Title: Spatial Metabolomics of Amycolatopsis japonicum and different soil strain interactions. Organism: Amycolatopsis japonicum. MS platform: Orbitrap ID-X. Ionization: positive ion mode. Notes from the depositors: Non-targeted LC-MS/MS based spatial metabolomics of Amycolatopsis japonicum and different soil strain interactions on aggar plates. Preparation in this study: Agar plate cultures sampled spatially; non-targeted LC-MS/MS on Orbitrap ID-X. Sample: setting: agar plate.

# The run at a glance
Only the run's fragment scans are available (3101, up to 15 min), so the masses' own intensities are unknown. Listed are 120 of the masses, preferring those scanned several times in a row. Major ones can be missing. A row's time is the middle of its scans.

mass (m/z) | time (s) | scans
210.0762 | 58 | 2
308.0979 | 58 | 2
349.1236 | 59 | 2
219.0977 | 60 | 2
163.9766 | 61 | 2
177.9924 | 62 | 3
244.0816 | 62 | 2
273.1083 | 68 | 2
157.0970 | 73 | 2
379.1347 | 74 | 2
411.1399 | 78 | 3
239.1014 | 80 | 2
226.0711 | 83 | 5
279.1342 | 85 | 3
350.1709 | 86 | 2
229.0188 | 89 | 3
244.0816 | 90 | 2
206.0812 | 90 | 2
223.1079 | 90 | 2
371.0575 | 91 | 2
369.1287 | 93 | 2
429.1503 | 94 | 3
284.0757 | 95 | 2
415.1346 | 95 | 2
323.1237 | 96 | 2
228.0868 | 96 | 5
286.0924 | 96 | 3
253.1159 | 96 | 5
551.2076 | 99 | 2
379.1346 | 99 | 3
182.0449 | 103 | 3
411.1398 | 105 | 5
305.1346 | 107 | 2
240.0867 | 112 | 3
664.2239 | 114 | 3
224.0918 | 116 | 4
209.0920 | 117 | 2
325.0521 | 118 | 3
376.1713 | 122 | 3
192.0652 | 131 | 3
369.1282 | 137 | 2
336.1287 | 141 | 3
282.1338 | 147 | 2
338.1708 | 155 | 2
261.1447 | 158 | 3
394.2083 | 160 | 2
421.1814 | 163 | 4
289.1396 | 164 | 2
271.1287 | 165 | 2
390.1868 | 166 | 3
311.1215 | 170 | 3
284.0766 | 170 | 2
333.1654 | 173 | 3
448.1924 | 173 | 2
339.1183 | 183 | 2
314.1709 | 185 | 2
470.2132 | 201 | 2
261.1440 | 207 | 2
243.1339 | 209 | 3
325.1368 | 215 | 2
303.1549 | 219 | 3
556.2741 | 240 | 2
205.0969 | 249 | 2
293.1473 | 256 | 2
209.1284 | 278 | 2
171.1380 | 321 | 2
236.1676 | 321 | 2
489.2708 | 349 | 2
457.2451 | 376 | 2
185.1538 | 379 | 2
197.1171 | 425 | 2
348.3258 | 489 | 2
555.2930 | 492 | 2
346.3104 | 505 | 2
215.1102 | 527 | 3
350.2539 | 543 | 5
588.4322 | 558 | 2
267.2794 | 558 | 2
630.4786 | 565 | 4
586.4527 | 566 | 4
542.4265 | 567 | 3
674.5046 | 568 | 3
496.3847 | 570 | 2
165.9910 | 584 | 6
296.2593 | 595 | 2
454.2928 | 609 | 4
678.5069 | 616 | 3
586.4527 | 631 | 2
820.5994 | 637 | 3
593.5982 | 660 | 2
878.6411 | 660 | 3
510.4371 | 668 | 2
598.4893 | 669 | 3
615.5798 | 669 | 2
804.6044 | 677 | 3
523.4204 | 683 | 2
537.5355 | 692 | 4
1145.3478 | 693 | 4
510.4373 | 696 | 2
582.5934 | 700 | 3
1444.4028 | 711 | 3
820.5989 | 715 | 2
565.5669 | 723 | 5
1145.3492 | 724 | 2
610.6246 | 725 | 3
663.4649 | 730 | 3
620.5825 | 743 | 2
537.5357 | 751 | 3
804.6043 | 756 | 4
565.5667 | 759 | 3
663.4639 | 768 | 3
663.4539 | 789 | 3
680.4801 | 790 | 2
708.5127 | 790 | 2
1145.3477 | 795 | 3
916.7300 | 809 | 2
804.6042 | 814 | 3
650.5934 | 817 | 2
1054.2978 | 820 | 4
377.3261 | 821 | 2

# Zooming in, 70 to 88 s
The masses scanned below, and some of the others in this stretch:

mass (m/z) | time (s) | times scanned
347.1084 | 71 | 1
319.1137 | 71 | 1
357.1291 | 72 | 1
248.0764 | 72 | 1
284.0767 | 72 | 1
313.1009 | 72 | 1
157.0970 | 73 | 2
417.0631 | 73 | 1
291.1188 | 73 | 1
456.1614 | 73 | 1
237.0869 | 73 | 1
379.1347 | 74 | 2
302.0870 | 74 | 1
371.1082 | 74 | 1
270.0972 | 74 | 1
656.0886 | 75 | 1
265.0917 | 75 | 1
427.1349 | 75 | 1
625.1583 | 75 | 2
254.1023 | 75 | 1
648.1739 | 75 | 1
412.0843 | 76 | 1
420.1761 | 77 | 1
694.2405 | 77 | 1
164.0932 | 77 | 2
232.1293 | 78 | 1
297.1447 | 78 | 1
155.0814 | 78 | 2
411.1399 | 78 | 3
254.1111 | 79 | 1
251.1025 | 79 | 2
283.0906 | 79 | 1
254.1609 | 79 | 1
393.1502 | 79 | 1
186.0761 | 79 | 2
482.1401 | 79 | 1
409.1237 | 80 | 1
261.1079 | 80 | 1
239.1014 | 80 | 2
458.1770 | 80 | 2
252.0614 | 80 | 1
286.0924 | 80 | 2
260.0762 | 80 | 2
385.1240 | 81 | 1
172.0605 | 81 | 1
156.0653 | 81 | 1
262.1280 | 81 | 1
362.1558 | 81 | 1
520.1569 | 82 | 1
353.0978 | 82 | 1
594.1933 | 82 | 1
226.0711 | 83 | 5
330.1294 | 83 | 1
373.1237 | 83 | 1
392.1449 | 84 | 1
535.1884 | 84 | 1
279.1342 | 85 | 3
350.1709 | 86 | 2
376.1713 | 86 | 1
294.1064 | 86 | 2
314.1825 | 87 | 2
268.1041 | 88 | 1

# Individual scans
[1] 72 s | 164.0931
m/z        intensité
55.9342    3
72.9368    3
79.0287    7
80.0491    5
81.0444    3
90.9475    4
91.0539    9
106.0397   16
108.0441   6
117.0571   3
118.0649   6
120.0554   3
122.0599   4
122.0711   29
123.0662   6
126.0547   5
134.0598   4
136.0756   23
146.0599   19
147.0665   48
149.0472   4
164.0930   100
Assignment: Ion C7H10N5+, likely [M+H]+ of C7H9N5; structure open.
Peak assignments:
  79.0287: C4H3N2+ (C3H7N3 lost)
  80.0491: C5H6N+ (C2H4N4 lost)
  81.0444: C4H5N2+ (C3H5N3 lost)
  106.0397: C5H4N3+ (C2H6N2 lost)
  120.0554: C6H6N3+ (CH4N2 lost)
  122.0711: C6H8N3+ (CH2N2 lost)
  123.0662: C5H7N4+ (C2H3N lost)
  147.0665: C7H7N4+ (NH3 lost)
  164.0930: precursor

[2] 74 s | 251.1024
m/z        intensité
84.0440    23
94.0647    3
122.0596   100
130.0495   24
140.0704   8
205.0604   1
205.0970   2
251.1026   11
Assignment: Composition C12H15N2O4+; not identified further. Class: Carboxylic acids and derivatives.
Peak assignments:
  84.0440: C4H6NO+
  122.0596: C7H8NO+
  130.0495: C5H8NO3+
  140.0704: C7H10NO2+
  251.1026: precursor

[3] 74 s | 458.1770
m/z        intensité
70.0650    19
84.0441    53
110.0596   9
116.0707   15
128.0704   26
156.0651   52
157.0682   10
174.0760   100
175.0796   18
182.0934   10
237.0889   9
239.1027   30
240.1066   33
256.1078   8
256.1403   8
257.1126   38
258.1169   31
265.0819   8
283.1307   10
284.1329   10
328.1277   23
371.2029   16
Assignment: Tentative composition C19H28N3O10+. This ion alone may not settle the call.
Peak assignments:
  70.0650: C4H8N+
  84.0441: C4H6NO+
  110.0596: C6H8NO+
  116.0707: C5H10NO2+
  128.0704: C6H10NO2+
  156.0651: C7H10NO3+
  174.0760: C7H12NO4+
  182.0934: C10H14O3+•
  239.1027: C11H15N2O4+
  240.1066: C8H18NO7+
  257.1126: C11H17N2O5+
  265.0819: C12H13N2O5+
  284.1329: C10H22NO8+
  328.1277: C17H18N3O4+

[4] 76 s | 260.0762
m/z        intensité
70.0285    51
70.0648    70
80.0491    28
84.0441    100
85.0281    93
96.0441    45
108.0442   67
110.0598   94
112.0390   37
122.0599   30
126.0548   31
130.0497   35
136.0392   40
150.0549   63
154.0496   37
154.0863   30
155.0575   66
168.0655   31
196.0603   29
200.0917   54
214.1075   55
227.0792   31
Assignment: Composition C10H14NO7+; not identified further. Class: Carboxylic acids and derivatives.
Peak assignments:
  70.0285: C3H4NO+
  70.0648: C4H8N+
  80.0491: C5H6N+
  84.0441: C4H6NO+
  85.0281: C4H5O2+
  96.0441: C5H6NO+
  108.0442: C6H6NO+
  110.0598: C6H8NO+
  112.0390: C5H6NO2+
  122.0599: C7H8NO+
  126.0548: C6H8NO2+
  130.0497: C5H8NO3+
  136.0392: C7H6NO2+
  150.0549: C8H8NO2+
  154.0496: C7H8NO3+
  154.0863: C8H12NO2+
  155.0575: C7H9NO3+•
  168.0655: C8H10NO3+ (C2H4O4 lost)
  196.0603: C9H10NO4+ (CH2O2 + H2O lost)

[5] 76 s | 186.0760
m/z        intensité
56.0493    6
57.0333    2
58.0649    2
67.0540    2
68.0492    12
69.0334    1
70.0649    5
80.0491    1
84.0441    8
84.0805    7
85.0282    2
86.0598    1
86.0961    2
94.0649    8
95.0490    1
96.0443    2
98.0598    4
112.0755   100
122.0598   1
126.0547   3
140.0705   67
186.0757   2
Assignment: Composition C8H12NO4+; not identified further.
Peak assignments:
  56.0493: C3H6N+
  68.0492: C4H6N+
  70.0649: C4H8N+
  84.0441: C4H6NO+
  84.0805: C5H10N+
  94.0649: C6H8N+ (C2H4O4 lost)
  112.0755: C6H10NO+ (C2H2O3 lost)
  140.0705: C7H10NO2+ (CH2O2 lost)
  186.0757: precursor

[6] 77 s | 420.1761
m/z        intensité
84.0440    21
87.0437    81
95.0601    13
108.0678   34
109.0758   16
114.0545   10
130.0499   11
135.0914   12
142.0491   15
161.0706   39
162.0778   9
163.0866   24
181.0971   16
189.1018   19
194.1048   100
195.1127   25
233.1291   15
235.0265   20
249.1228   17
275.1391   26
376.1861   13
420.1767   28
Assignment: Formula candidates: C20H26N3O7+ 0.63. If right, neutral C20H25N3O7, [M+H]+. Under C20H26N3O7+: peaks explained: 376.1861 C19H26N3O5+, 275.1391 C15H19N2O3+, 249.1228 C13H17N2O3+, 195.1127 C10H15N2O2+, 189.1018 C11H13N2O+, 181.0971 C9H13N2O2+, 163.0866 C9H11N2O+, 161.0706 C9H9N2O+, 142.0491 C6H8NO3+, 135.0914 C8H11N2+, 130.0499 C5H8NO3+, 114.0545 C5H8NO2+, 109.0758 C6H9N2+, 95.0601 C5H7N2+, 87.0437 C4H7O2+, 84.0440 C4H6NO+. Losses from the precursor: CO2 to 376.1861.

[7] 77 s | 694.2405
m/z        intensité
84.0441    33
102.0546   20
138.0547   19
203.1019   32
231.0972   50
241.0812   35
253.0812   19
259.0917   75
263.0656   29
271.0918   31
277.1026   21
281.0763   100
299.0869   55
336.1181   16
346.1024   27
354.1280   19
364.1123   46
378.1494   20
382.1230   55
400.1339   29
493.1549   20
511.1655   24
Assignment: Low-mass fragments fit 138.0547 C7H8NO2+, 102.0546 C4H8NO2+, 84.0441 C4H6NO+.

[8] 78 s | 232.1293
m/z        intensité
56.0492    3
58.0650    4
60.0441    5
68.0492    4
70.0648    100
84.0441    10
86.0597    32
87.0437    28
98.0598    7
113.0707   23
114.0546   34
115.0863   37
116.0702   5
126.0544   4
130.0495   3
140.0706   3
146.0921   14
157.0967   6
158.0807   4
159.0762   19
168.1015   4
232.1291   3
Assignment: Ion C9H18N3O4+, likely [M+H]+ of C9H17N3O4; structure open. Class: Carboxylic acids and derivatives.
Peak assignments:
  60.0441: C2H6NO+
  70.0648: C4H8N+
  84.0441: C4H6NO+
  86.0597: C4H8NO+
  87.0437: C4H7O2+
  98.0598: C5H8NO+
  113.0707: C5H9N2O+
  114.0546: C5H8NO2+
  115.0863: C5H11N2O+
  116.0702: C5H10NO2+
  126.0544: C6H8NO2+
  146.0921: C5H12N3O2+ (C4H6O2 lost)
  157.0967: C7H13N2O2+ (C2H5NO2 lost)
  159.0762: C6H11N2O3+ (C3H7NO lost)
  232.1291: precursor

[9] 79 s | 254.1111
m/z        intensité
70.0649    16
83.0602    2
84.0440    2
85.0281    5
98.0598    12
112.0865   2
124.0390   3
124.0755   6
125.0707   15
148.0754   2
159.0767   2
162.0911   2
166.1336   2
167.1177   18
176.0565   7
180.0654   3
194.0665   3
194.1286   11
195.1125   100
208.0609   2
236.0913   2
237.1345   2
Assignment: Comes out with scan 8, and the two masses fit one molecule, C9H17N3O4, as [M+H]+ there and [M+Na]+ here. The ion is then C9H17N3NaO4+.

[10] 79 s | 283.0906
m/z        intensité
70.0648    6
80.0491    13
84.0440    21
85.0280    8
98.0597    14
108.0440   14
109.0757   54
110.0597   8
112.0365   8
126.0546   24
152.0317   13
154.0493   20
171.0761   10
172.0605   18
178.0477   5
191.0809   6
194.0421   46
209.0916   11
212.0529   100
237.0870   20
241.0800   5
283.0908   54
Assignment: Ion C10H16N2NaO6+, likely [M+Na]+ of C10H16N2O6; structure open. This ion alone may not settle the call.
Peak assignments:
  70.0648: C4H8N+
  80.0491: C5H6N+
  84.0440: C4H6NO+
  85.0280: C4H5O2+
  98.0597: C5H8NO+
  108.0440: C6H6NO+
  109.0757: C6H9N2+
  110.0597: C6H8NO+
  112.0365: C3H7NNaO2+
  126.0546: C6H8NO2+
  152.0317: C5H7NNaO3+
  154.0493: C7H8NO3+
  171.0761: C7H11N2O3+
  172.0605: C7H10NO4+
  178.0477: C7H9NNaO3+
  191.0809: C10H11N2O2+
  194.0421: C7H9NNaO4+ (C3H7NO2 lost)
  209.0916: C10H13N2O3+
  212.0529: C7H11NNaO5+ (C3H5NO lost)
  241.0800: C8H14N2NaO5+ (C2H2O lost)
  283.0908: precursor

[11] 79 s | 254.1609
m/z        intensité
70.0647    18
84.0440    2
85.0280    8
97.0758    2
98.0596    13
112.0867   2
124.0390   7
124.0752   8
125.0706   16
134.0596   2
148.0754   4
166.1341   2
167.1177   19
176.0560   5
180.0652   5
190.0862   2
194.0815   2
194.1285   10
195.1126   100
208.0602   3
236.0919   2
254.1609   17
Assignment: [M+H]+ of C11H19N5O2; a weak lead is Verpacamide A, NC(N)=NCCCC1NC(=O)C2CCCN2C1=O or something close to it. Class: Carboxylic acids and derivatives.
Peak assignments:
  70.0647: C4H8N+
  85.0280: C4H5O2+
  98.0596: C5H8NO+
  124.0390: C6H6NO2+
  124.0752: C7H10NO+
  125.0706: C6H9N2O+
  167.1177: C9H15N2O+ (C2H5N3O lost)
  194.1285: C10H16N3O+ (CH4N2O lost)
  195.1126: C10H15N2O2+ (CH5N3 lost)
  254.1609: precursor

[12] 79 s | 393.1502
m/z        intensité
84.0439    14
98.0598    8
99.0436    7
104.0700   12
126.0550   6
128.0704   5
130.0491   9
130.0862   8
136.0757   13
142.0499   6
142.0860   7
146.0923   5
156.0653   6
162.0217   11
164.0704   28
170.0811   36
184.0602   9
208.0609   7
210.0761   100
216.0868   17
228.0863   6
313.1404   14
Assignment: Tentative composition C15H25N2O10+.
Peak assignments:
  84.0439: C4H6NO+
  98.0598: C5H8NO+
  99.0436: C5H7O2+
  104.0700: C4H10NO2+
  126.0550: C6H8NO2+
  128.0704: C6H10NO2+
  130.0491: C5H8NO3+
  130.0862: C6H12NO2+
  136.0757: C8H10NO+
  142.0499: C6H8NO3+
  142.0860: C7H12NO2+
  156.0653: C7H10NO3+
  164.0704: C9H10NO2+
  170.0811: C8H12NO3+
  184.0602: C8H10NO4+
  208.0609: C10H10NO4+
  210.0761: C10H12NO4+
  216.0868: C9H14NO5+
  228.0863: C10H14NO5+

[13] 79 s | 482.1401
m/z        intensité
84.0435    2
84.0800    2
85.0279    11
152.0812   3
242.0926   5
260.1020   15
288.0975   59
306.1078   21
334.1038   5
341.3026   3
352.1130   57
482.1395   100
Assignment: Tentative composition C20H24N3O11+. Class: Organooxygen compounds.
Peak assignments:
  85.0279: C4H5O2+
  152.0812: C7H10N3O+
  242.0926: C13H12N3O2+
  260.1020: C13H14N3O3+
  288.0975: C14H14N3O4+
  306.1078: C14H16N3O5+
  334.1038: C15H16N3O6+
  352.1130: C15H18N3O7+
  482.1395: precursor
Structure candidates for C20H23N3O11 [M+H]+, most likely first:
  CCN(CC)C(=O)C(C#N)=Cc1cc(OC2OC(C(=O)O)C(O)C(O)C2O)c(O)c([N+](=O)[O-])c1: 0.36
  other: 0.64

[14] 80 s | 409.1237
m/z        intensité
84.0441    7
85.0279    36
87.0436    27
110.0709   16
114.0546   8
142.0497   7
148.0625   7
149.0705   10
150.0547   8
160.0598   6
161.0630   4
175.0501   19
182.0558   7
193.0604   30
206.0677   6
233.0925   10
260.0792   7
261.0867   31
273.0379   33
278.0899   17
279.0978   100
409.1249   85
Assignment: Formula candidates: C18H21N2O9+ 0.72. If right, neutral C18H20N2O9, [M+H]+. Under C18H21N2O9+: assigned ions: 279.0978 C13H15N2O5+, 273.0379 C14H9O6+, 261.0867 C13H13N2O4+, 233.0925 C12H13N2O3+, 193.0604 C9H9N2O3+, 175.0501 C9H7N2O2+, 160.0598 C6H10NO4+, 150.0547 C8H8NO2+, 149.0705 C8H9N2O+, 142.0497 C6H8NO3+, 114.0546 C5H8NO2+, 87.0436 C4H7O2+, 85.0279 C4H5O2+, 84.0441 C4H6NO+.

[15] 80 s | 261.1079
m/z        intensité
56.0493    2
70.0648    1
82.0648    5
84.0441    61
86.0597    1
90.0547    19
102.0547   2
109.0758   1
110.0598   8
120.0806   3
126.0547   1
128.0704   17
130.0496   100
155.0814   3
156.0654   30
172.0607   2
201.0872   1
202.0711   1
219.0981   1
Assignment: Comes out with scan 10, and together they fit one molecule, C10H16N2O6, as [M+Na]+ there and [M+H]+ here. That would make the ion C10H17N2O6+.
Peak assignments:
  82.0648: C5H8N+
  84.0441: C4H6NO+
  90.0547: C3H8NO2+
  110.0598: C6H8NO+
  128.0704: C6H10NO2+
  130.0496: C5H8NO3+
  156.0654: C7H10NO3+
Structure candidates for C10H16N2O6 [M+H]+, most likely first:
  CC(=O)NC(CCC(=O)NC(C)C(=O)O)C(=O)O (in silico): 0.18
  other: 0.82

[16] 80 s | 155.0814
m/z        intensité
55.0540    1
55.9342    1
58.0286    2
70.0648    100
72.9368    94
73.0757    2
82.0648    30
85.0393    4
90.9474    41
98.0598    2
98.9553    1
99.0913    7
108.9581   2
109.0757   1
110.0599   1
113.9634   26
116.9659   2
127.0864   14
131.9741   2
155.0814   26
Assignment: [M+H]+ of C7H10N2O2; probably Cyclo-prolylglycine, O=C1NCC(=O)N2CCCC12 or a near isomer.

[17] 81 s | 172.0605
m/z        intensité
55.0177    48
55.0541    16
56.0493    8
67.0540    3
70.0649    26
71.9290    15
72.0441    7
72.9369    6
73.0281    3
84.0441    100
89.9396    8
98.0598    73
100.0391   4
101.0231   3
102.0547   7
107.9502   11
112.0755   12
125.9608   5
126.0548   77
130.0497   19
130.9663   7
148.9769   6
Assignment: Composition C7H10NO4+; not identified further.
Peak assignments:
  55.0177: C3H3O+
  55.0541: C4H7+
  56.0493: C3H6N+
  70.0649: C4H8N+
  72.0441: C3H6NO+
  84.0441: C4H6NO+ (C3H4O3 lost)
  98.0598: C5H8NO+ (C2H2O3 lost)
  100.0391: C4H6NO2+ (C3H4O2 lost)
  102.0547: C4H8NO2+ (C3H2O2 lost)
  126.0548: C6H8NO2+ (CH2O2 lost)
  130.0497: C5H8NO3+ (C2H2O lost)

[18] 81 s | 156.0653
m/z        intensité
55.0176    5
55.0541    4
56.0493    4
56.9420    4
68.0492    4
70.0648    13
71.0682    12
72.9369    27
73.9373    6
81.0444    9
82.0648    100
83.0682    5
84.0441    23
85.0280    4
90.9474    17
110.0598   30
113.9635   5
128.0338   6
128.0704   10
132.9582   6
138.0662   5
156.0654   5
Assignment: Composition C7H10NO3+; not identified further. Possibly formed in the source.
Peak assignments:
  55.0176: C3H3O+
  70.0648: C4H8N+ (C3H2O3 lost)
  82.0648: C5H8N+ (C2H2O3 lost)
  84.0441: C4H6NO+ (C3H4O2 lost)
  85.0280: C4H5O2+ (C3H5NO lost)
  110.0598: C6H8NO+ (CH2O2 lost)
  128.0338: C5H6NO3+ (C2H4 lost)
  128.0704: C6H10NO2+ (CO lost)
  156.0654: precursor

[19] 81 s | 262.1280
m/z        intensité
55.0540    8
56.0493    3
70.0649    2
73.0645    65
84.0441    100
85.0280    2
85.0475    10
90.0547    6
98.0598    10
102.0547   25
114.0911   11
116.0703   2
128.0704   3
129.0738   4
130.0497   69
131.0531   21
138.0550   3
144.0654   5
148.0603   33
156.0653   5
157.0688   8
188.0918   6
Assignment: Ion C11H20NO6+, likely [M+H]+ of C11H19NO6; structure open. Class: Carboxylic acids and derivatives.
Peak assignments:
  55.0540: C4H7+
  73.0645: C4H9O+
  84.0441: C4H6NO+
  90.0547: C3H8NO2+
  98.0598: C5H8NO+
  102.0547: C4H8NO2+
  114.0911: C6H12NO+
  130.0497: C5H8NO3+
  144.0654: C6H10NO3+
  148.0603: C5H10NO4+
  156.0653: C7H10NO3+
  188.0918: C8H14NO4+ (C3H6O2 lost)

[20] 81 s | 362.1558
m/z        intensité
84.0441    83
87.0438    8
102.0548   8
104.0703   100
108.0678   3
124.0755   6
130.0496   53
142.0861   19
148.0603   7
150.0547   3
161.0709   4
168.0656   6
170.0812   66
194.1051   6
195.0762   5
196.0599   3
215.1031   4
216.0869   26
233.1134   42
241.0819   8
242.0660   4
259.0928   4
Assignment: Ion C14H24N3O8+, likely [M+H]+ of C14H23N3O8; structure open. Class: Carboxylic acids and derivatives.
Peak assignments:
  84.0441: C4H6NO+
  87.0438: C4H7O2+
  102.0548: C4H8NO2+
  104.0703: C4H10NO2+
  124.0755: C7H10NO+
  130.0496: C5H8NO3+
  142.0861: C7H12NO2+
  148.0603: C5H10NO4+
  168.0656: C8H10NO3+
  170.0812: C8H12NO3+
  195.0762: C9H11N2O3+
  216.0869: C9H14NO5+
  233.1134: C9H17N2O5+
  241.0819: C10H13N2O5+
  242.0660: C10H12NO6+
  259.0928: C10H15N2O6+

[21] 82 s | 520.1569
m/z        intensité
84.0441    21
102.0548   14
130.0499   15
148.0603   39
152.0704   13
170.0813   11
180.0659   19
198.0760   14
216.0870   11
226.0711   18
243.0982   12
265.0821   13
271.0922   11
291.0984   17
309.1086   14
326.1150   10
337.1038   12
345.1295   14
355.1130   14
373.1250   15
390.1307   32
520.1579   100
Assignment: Low-mass fragments fit 170.0813 C8H12NO3+, 152.0704 C8H10NO2+, 148.0603 C5H10NO4+, 130.0499 C5H8NO3+, 102.0548 C4H8NO2+, 84.0441 C4H6NO+.

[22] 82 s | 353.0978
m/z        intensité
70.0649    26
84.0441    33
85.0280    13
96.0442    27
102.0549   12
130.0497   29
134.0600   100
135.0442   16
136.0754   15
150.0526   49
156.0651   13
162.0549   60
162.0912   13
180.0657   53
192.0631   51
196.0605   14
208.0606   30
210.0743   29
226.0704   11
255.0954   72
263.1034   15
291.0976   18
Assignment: Tentative composition C15H17N2O8+. A better scan would help confirm this.
Peak assignments:
  70.0649: C4H8N+
  84.0441: C4H6NO+
  85.0280: C4H5O2+
  96.0442: C5H6NO+
  102.0549: C4H8NO2+
  130.0497: C5H8NO3+
  134.0600: C8H8NO+
  135.0442: C8H7O2+
  136.0754: C8H10NO+
  156.0651: C7H10NO3+
  162.0549: C9H8NO2+
  162.0912: C10H12NO+
  180.0657: C9H10NO3+
  196.0605: C9H10NO4+
  208.0606: C10H10NO4+
  226.0704: C10H12NO5+
  291.0976: C14H15N2O5+ (CH2O3 lost)

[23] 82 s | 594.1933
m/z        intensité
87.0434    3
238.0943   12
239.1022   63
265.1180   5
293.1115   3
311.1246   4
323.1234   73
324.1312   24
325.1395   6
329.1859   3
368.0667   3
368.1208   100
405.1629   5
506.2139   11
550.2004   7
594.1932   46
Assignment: Formula candidates: C26H32N3O13+ 0.12.

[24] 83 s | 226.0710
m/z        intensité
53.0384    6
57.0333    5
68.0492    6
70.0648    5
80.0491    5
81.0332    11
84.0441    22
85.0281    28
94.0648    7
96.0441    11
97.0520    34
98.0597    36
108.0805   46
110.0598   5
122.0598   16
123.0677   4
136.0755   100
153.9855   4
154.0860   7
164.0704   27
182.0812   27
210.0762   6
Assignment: Tentative composition C10H12NO5+.
Peak assignments:
  53.0384: C4H5+
  57.0333: C3H5O+
  68.0492: C4H6N+
  70.0648: C4H8N+
  80.0491: C5H6N+
  81.0332: C5H5O+
  84.0441: C4H6NO+
  85.0281: C4H5O2+
  94.0648: C6H8N+
  96.0441: C5H6NO+
  98.0597: C5H8NO+
  108.0805: C7H10N+
  110.0598: C6H8NO+
  122.0598: C7H8NO+
  136.0755: C8H10NO+ (C2H2O4 lost)
  154.0860: C8H12NO2+ (C2O3 lost)
  164.0704: C9H10NO2+ (CH2O3 lost)
  182.0812: C9H12NO3+ (CO2 lost)

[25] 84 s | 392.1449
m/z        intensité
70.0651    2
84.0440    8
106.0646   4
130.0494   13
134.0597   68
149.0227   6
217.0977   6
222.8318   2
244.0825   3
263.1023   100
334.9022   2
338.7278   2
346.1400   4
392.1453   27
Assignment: Ion C18H22N3O7+; neutral C18H21N3O7, RDBE 10; structure open.
Peak assignments:
  84.0440: C4H6NO+
  130.0494: C5H8NO3+
  134.0597: C8H8NO+
  149.0227: C8H5O3+
  217.0977: C12H13N2O2+
  263.1023: C13H15N2O4+
  392.1453: precursor

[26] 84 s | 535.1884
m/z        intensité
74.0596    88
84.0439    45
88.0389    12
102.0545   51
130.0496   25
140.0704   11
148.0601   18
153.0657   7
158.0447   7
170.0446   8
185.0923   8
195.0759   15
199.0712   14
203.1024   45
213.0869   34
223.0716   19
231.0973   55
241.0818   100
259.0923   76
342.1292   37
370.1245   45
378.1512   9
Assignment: Ion C20H31N4O13+, likely [M+H]+ of C20H30N4O13; structure open. Class: Polypeptides.
Peak assignments:
  74.0596: C3H8NO+
  84.0439: C4H6NO+
  88.0389: C3H6NO2+
  102.0545: C4H8NO2+
  130.0496: C5H8NO3+
  140.0704: C7H10NO2+
  148.0601: C5H10NO4+
  153.0657: C7H9N2O2+
  158.0447: C6H8NO4+
  170.0446: C7H8NO4+
  185.0923: C8H13N2O3+
  195.0759: C9H11N2O3+
  199.0712: C8H11N2O4+
  203.1024: C8H15N2O4+
  213.0869: C9H13N2O4+
  223.0716: C10H11N2O4+
  231.0973: C9H15N2O5+
  241.0818: C10H13N2O5+
  259.0923: C10H15N2O6+
  342.1292: C14H20N3O7+
  370.1245: C15H20N3O8+

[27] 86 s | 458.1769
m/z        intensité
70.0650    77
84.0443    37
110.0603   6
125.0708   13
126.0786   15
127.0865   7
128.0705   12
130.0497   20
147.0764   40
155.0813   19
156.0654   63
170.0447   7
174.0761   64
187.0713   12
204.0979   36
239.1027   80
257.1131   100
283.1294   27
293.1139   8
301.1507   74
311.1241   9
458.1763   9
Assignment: Formula candidates: C19H28N3O10+ 0.81. If right, neutral C19H27N3O10, [M+H]+. Under C19H28N3O10+: fragment formulas: 311.1241 C14H19N2O6+, 283.1294 C13H19N2O5+, 257.1131 C11H17N2O5+, 239.1027 C11H15N2O4+, 204.0979 C7H14N3O4+, 187.0713 C7H11N2O4+, 174.0761 C7H12NO4+, 170.0447 C7H8NO4+, 156.0654 C7H10NO3+, 155.0813 C7H11N2O2+, 147.0764 C5H11N2O3+, 130.0497 C5H8NO3+, 128.0705 C6H10NO2+, 127.0865 C6H11N2O+, 125.0708 C6H9N2O+, 110.0603 C6H8NO+, 84.0443 C4H6NO+, 70.0650 C4H8N+.

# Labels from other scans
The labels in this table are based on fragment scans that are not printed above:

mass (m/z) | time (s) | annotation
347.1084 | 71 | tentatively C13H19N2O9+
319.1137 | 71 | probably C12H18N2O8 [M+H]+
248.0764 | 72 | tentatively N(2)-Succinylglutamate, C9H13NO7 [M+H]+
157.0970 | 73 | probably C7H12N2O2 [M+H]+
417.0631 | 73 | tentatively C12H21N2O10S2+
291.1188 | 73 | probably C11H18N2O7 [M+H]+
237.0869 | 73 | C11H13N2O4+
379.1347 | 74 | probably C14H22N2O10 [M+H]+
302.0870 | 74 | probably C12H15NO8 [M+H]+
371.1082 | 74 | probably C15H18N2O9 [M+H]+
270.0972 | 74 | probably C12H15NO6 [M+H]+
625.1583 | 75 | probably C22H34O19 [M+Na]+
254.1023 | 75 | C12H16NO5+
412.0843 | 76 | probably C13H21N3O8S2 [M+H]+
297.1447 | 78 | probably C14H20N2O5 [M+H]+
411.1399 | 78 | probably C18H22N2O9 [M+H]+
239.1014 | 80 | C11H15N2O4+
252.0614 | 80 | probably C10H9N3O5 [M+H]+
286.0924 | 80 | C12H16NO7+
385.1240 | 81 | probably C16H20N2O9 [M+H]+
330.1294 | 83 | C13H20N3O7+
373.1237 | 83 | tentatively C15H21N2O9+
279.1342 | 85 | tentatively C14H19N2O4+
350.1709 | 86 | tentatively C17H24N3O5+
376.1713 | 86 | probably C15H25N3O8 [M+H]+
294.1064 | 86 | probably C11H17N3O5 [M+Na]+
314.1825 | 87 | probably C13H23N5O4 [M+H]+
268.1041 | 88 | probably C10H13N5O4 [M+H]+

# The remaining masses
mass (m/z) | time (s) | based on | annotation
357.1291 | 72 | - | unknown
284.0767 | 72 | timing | probably [M+H-H2O]+ of the molecule that gives 302.0870 (C12H15NO8)
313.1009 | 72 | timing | probably [M+Na]+ of the molecule that gives 291.1188 (C11H18N2O7)
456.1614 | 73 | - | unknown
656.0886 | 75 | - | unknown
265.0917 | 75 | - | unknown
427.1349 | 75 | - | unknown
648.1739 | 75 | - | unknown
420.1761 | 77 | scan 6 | unknown
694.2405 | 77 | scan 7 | unknown
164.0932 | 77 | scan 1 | probably C7H9N5 [M+H]+
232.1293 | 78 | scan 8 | probably C9H17N3O4 [M+H]+
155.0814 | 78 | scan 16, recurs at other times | likely Cyclo-prolylglycine or an isomer, C7H10N2O2 [M+H]+ (perhaps background, or a peak's tail)
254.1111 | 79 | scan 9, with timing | probably [M+Na]+ of the molecule that gives 232.1293 (C9H17N3O4)
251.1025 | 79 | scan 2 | C12H15N2O4+
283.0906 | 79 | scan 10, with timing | probably [M+Na]+ of the molecule that gives 261.1079 (C10H16N2O6)
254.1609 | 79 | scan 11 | tentatively Verpacamide A or an isomer, C11H19N5O2 [M+H]+
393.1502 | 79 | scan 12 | tentatively C15H25N2O10+
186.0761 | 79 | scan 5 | C8H12NO4+
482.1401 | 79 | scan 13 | tentatively C20H24N3O11+
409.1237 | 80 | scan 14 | unknown
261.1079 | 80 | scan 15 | probably C10H16N2O6 [M+H]+
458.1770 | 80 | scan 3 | tentatively C19H28N3O10+
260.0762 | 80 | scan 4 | C10H14NO7+
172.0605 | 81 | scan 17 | C7H10NO4+
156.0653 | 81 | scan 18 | C7H10NO3+
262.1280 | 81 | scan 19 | probably C11H19NO6 [M+H]+
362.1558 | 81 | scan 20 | probably C14H23N3O8 [M+H]+
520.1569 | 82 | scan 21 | unknown
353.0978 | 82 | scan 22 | tentatively C15H17N2O8+
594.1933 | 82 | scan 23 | unknown
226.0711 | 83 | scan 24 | tentatively C10H12NO5+
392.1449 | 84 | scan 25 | C18H22N3O7+
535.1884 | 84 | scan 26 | probably C20H30N4O13 [M+H]+

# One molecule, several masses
- At 73 s, 2 masses probably come from one molecule, C11H18N2O7: 291.1188 [M+H]+ and 313.1009 [M+Na]+.
- At 74 s, 2 masses probably come from one molecule, C12H15NO8: 302.0870 [M+H]+ and 284.0767 [M+H-H2O]+.
- At 78 s, 2 masses probably come from one molecule, C9H17N3O4: 232.1293 [M+H]+ and 254.1111 [M+Na]+.
- At 80 s, 2 masses probably come from one molecule, C10H16N2O6: 261.1079 [M+H]+ and 283.0906 [M+Na]+.